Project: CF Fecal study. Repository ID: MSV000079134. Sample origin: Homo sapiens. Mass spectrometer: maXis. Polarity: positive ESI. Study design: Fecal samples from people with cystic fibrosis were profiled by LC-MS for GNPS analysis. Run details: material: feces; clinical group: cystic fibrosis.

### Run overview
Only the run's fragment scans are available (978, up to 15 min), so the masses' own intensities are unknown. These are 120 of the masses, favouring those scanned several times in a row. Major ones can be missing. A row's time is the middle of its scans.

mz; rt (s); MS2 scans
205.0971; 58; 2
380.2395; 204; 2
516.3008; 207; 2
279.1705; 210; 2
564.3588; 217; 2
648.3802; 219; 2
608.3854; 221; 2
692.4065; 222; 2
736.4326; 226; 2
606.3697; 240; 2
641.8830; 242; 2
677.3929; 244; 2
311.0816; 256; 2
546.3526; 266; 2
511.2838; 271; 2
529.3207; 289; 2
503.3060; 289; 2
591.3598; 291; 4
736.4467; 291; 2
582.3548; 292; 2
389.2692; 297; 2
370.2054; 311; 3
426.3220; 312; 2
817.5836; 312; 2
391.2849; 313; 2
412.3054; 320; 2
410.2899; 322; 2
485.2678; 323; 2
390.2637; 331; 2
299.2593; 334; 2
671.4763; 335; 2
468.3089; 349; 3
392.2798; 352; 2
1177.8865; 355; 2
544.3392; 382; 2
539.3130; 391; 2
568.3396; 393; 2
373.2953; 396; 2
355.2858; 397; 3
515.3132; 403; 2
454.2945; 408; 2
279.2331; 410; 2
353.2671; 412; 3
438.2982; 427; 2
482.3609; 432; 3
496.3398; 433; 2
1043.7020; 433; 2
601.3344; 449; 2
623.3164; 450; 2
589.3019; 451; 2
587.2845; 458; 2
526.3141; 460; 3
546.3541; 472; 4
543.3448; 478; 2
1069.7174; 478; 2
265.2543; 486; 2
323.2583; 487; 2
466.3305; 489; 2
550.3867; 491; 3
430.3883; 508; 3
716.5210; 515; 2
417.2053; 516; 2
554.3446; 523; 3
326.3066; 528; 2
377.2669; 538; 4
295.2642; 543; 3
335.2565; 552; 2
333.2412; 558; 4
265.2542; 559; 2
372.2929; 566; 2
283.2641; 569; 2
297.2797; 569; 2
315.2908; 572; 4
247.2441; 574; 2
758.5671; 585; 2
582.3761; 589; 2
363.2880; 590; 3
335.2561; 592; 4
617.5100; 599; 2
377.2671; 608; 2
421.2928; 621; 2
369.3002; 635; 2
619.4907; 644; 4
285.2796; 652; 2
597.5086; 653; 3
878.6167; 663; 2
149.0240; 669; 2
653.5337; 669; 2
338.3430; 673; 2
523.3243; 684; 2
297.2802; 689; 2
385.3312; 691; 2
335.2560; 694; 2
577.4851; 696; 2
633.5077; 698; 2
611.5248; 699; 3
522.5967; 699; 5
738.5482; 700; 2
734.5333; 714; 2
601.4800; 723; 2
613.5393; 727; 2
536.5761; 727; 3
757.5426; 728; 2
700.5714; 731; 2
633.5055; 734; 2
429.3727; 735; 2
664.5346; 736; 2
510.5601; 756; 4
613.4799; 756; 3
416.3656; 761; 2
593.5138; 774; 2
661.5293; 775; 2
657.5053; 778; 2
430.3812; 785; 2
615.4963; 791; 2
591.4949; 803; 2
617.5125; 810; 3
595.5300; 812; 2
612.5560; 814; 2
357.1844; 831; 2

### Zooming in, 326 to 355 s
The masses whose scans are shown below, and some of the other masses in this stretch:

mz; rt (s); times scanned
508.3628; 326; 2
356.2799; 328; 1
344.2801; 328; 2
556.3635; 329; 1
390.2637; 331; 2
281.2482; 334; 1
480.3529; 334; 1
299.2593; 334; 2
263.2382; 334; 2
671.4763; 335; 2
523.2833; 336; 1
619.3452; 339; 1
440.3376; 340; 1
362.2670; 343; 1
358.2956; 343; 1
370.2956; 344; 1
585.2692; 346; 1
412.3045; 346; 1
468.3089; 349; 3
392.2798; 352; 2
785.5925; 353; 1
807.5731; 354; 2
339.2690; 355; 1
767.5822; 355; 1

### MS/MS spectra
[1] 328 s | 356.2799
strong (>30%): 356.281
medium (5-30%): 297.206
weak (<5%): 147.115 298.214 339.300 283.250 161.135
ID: Ion formula probably C20H38NO4+. This scan alone may not settle the call. (p = 0.77).
Peak assignments:
- m/z 356.281 precursor
- m/z 297.206 C17H29O4+ loss of C3H9N

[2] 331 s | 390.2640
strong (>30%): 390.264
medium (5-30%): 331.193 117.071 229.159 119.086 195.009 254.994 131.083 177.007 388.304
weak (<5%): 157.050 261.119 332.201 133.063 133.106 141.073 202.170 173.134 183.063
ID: Ion formula probably C23H36NO4+. (p = 0.59).
Peak assignments:
- m/z 390.264 precursor
- m/z 331.193 C20H27O4+ loss of C3H9N
- m/z 229.159 C16H21O+
- m/z 173.134 C13H17+
- m/z 157.050 C7H9O4+
- m/z 119.086 C9H11+
- m/z 117.071 C9H9+

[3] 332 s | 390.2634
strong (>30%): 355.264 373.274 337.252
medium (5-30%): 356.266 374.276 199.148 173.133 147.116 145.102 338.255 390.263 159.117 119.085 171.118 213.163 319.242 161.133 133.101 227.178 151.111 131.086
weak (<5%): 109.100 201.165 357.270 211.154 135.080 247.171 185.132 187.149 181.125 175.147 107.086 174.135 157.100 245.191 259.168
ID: Ion formula probably C23H36NO4+. This scan alone may not settle the call. Some main peaks are unassigned, so the spectrum may be mixed.

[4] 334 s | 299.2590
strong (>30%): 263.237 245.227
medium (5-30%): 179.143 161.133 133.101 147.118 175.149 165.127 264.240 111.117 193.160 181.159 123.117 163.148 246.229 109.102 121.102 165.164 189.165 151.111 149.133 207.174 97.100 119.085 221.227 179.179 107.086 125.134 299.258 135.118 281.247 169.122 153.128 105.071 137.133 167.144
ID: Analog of 16-hydroxypalmitic acid (O=C(O)CCCCCCCCCCCCCCCO); mass difference +26.0157, +C2H2. Ion C18H35O3+, neutral C18H34O3. Suggests C2H2 more (two carbons and a double bond). Treat the relationship as a lead only.
Peak assignments:
- m/z 299.258 precursor
- m/z 281.247 C18H33O2+ loss of H2O
- m/z 263.237 C18H31O+ loss of 2 H2O
- m/z 245.227 C18H29+ loss of 3 H2O
- m/z 221.227 C16H29+ loss of C2H6O3
- m/z 181.159 C12H21O+
- m/z 169.122 C10H17O2+
- m/z 167.144 C11H19O+
- m/z 163.148 C12H19+
- m/z 161.133 C12H17+
- m/z 153.128 C10H17O+
- m/z 151.111 C10H15O+
- m/z 149.133 C11H17+
- m/z 147.118 C11H15+
- m/z 137.133 C10H17+
- m/z 135.118 C10H15+
- m/z 133.101 C10H13+
- m/z 125.134 C9H17+
- m/z 123.117 C9H15+
- m/z 121.102 C9H13+
- m/z 119.085 C9H11+
- m/z 111.117 C8H15+
- m/z 109.102 C8H13+
- m/z 107.086 C8H11+
- m/z 105.071 C8H9+
- m/z 97.100 C7H13+

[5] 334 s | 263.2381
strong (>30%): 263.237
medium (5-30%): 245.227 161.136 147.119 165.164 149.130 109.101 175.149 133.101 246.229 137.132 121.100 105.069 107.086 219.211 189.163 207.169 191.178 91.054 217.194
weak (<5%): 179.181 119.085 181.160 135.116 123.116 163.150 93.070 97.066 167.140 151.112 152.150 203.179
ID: Ion formula C18H31O+; adduct and structure open. (p = 1.00).
Peak assignments:
- m/z 263.237 precursor
- m/z 245.227 C18H29+ loss of H2O
- m/z 219.211 C16H27+ loss of C2H4O
- m/z 217.194 C16H25+ loss of C2H6O
- m/z 203.179 C15H23+ loss of C3H8O
- m/z 189.163 C14H21+ loss of C4H10O
- m/z 181.160 C12H21O+ loss of C6H10
- m/z 179.181 C13H23+ loss of C5H8O
- m/z 175.149 C13H19+ loss of C5H12O
- m/z 165.164 C12H21+ loss of C6H10O
- m/z 163.150 C12H19+
- m/z 151.112 C10H15O+
- m/z 137.132 C10H17+
- m/z 135.116 C10H15+
- m/z 133.101 C10H13+
- m/z 123.116 C9H15+
- m/z 119.085 C9H11+
- m/z 109.101 C8H13+
- m/z 107.086 C8H11+
- m/z 105.069 C8H9+
- m/z 97.066 C6H9O+
- m/z 93.070 C7H9+
- m/z 91.054 C7H7+

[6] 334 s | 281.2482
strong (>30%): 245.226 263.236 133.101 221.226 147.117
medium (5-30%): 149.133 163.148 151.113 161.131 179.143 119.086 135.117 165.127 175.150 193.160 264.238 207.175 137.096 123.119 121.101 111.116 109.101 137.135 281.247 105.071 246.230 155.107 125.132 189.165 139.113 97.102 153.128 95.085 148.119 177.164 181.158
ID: C18H33O2+; most likely C18H32O2 as [M+H]+. No structure assigned. (p = 0.91). Class: Fatty Acyls.
Peak assignments:
- m/z 281.247 precursor
- m/z 263.236 C18H31O+ loss of H2O
- m/z 245.226 C18H29+ loss of 2 H2O
- m/z 221.226 C16H29+ loss of C2H4O2
- m/z 207.175 C14H23O+ loss of C4H10O
- m/z 193.160 C13H21O+ loss of C5H12O
- m/z 181.158 C12H21O+
- m/z 179.143 C12H19O+
- m/z 177.164 C13H21+
- m/z 165.127 C11H17O+
- m/z 163.148 C12H19+
- m/z 155.107 C9H15O2+
- m/z 153.128 C10H17O+
- m/z 151.113 C10H15O+
- m/z 149.133 C11H17+
- m/z 147.117 C11H15+
- m/z 139.113 C9H15O+
- m/z 137.096 C9H13O+
- m/z 135.117 C10H15+
- m/z 133.101 C10H13+
- m/z 125.132 C9H17+
- m/z 121.101 C9H13+
- m/z 119.086 C9H11+
- m/z 111.116 C8H15+
- m/z 109.101 C8H13+
- m/z 105.071 C8H9+
- m/z 97.102 C7H13+
- m/z 95.085 C7H11+

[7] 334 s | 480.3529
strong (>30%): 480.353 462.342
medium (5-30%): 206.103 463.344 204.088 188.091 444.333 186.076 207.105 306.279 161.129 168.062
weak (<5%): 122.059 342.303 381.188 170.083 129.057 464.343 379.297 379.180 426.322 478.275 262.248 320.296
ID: Ion formula probably C24H50NO8+. This scan alone may not settle the call. (p = 0.80).
Peak assignments:
- m/z 480.353 precursor
- m/z 462.342 C24H48NO7+ loss of H2O
- m/z 444.333 C24H46NO6+ loss of 2 H2O
- m/z 426.322 C24H44NO5+ loss of 3 H2O
- m/z 342.303 C20H40NO3+
- m/z 320.296 C21H38NO+
- m/z 206.103 C8H16NO5+
- m/z 204.088 C8H14NO5+
- m/z 188.091 C8H14NO4+
- m/z 186.076 C8H12NO4+
- m/z 170.083 C8H12NO3+

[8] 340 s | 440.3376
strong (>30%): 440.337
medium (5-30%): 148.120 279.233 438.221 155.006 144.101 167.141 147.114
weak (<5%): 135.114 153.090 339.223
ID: Ion formula probably C25H46NO5+. This ion alone may not settle the call.

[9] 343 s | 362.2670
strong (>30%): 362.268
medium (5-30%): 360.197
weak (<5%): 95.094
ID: Ion formula probably C20H37NNaO3+. This ion alone may not settle the call.

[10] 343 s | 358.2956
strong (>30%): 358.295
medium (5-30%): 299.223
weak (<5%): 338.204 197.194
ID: Ion formula probably C20H40NO4+. (p = 0.72).
Peak assignments:
- m/z 358.295 precursor
- m/z 299.223 C17H31O4+ loss of C3H9N

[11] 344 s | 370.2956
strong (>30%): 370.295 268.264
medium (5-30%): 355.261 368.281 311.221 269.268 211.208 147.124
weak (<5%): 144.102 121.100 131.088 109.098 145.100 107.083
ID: A weak lead: CAR 14:1, C21H40NO4, [M]+. (p = 0.59).
Peak assignments:
- m/z 370.295 precursor
- m/z 311.221 C18H31O4+ loss of C3H9N
- m/z 268.264 C17H34NO+
- m/z 145.100 C11H13+
- m/z 144.102 C7H14NO2+
- m/z 121.100 C9H13+

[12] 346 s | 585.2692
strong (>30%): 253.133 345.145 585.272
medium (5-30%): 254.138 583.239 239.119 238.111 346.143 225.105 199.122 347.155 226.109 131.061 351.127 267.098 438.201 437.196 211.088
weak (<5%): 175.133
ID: C33H37N4O6+; most likely C33H36N4O6 as [M+H]+. No structure assigned. (p = 0.89). Class: Tetrapyrroles and derivatives.
Candidates for C33H36N4O6 [M+H]+, with the chance of each:
- C=CC1=C(C)C(=Cc2[nH]c(Cc3[nH]c(C=C4NC(=O)C(C)=C4CCC(=O)O)c(CCC(=O)O)c3C)c(C)c2C=C)NC1=O 0.14
- C=CC1=C(C)C(=O)NC1=Cc1[nH]c(Cc2[nH]c(C=C3NC(=O)C(C)=C3CCC(=O)O)c(CCC(=O)O)c2C)c(C=C)c1C 0.07
- C=C=c1c(C)c(O)[nH]c1=Cc1[nH]c(Cc2[nH]c(C=c3[nH]c(O)c(C)c3=CCC(=O)O)c(CCC(=O)O)c2C)c(C)c1C=C 0.04
- something else 0.75
Peak assignments:
- m/z 585.272 precursor
- m/z 351.127 C22H15N4O+
- m/z 347.155 C25H19N2+
- m/z 345.145 C18H21N2O5+
- m/z 267.098 C12H15N2O5+
- m/z 253.133 C16H17N2O+
- m/z 239.119 C15H15N2O+
- m/z 226.109 C11H16NO4+
- m/z 211.088 C13H11N2O+
- m/z 199.122 C13H15N2+
- m/z 175.133 C9H19O3+
- m/z 131.061 C8H7N2+

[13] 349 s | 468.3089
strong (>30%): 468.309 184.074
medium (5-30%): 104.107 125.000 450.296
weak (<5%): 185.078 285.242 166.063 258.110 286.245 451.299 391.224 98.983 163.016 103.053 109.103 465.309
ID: LPC 14:0, C22H46NO7P, [M+H]+; lysophosphatidylcholine by its class-specific fragments.
Peak assignments:
- m/z 468.309 precursor
- m/z 450.296 C22H45NO6P+ loss of H2O
- m/z 285.242 C17H33O3+
- m/z 184.074 C5H15NO4P+
- m/z 125.000 C2H6O4P+
- m/z 104.107 C5H14NO+

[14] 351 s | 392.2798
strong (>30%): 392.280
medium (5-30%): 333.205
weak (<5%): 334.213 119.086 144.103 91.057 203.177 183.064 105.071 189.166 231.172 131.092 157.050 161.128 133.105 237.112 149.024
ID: A weak lead: CAR 16:4, C23H37NO4, [M+H]+. (p = 0.61).
Peak assignments:
- m/z 392.280 precursor
- m/z 333.205 C20H29O4+ loss of C3H9N
- m/z 237.112 C13H17O4+
- m/z 183.064 C9H11O4+
- m/z 157.050 C7H9O4+
- m/z 149.024 C8H5O3+
- m/z 144.103 C7H14NO2+
- m/z 119.086 C9H11+
- m/z 105.071 C8H9+

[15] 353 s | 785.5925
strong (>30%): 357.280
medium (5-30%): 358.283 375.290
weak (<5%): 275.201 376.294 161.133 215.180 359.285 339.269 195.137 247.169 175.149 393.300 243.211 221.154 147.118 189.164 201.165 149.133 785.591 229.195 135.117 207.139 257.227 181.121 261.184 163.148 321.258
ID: Ion formula C48H81O8+; adduct and structure open. (p = 1.00). Class: Steroids and steroid derivatives.
Peak assignments:
- m/z 785.591 precursor
- m/z 375.290 C24H39O3+
- m/z 357.280 C24H37O2+

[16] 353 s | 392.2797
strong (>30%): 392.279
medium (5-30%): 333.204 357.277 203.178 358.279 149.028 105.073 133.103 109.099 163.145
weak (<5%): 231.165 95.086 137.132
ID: Ion formula probably C23H38NO4+. This scan alone may not settle the call.

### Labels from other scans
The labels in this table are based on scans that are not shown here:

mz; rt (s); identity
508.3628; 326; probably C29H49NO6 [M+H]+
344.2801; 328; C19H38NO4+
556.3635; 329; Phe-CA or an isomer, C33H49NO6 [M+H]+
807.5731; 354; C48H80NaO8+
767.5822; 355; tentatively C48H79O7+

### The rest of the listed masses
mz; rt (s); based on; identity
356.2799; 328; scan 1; tentatively C20H38NO4+
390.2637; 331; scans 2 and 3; tentatively C23H36NO4+
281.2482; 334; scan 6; probably C18H32O2 [M+H]+
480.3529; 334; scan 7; tentatively C24H50NO8+
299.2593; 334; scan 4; C18H35O3+
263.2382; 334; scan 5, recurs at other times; C18H31O+ (perhaps background, or a peak's tail)
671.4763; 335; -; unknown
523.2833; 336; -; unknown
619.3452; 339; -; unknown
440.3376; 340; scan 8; tentatively C25H46NO5+
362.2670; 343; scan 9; tentatively C20H37NNaO3+
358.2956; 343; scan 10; tentatively C20H40NO4+
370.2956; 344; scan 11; tentatively CAR 14:1, C21H40NO4 [M]+
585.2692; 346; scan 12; probably C33H36N4O6 [M+H]+
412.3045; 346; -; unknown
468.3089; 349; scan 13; LPC 14:0, C22H46NO7P [M+H]+
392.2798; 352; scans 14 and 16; tentatively CAR 16:4, C23H37NO4 [M+H]+
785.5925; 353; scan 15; C48H81O8+
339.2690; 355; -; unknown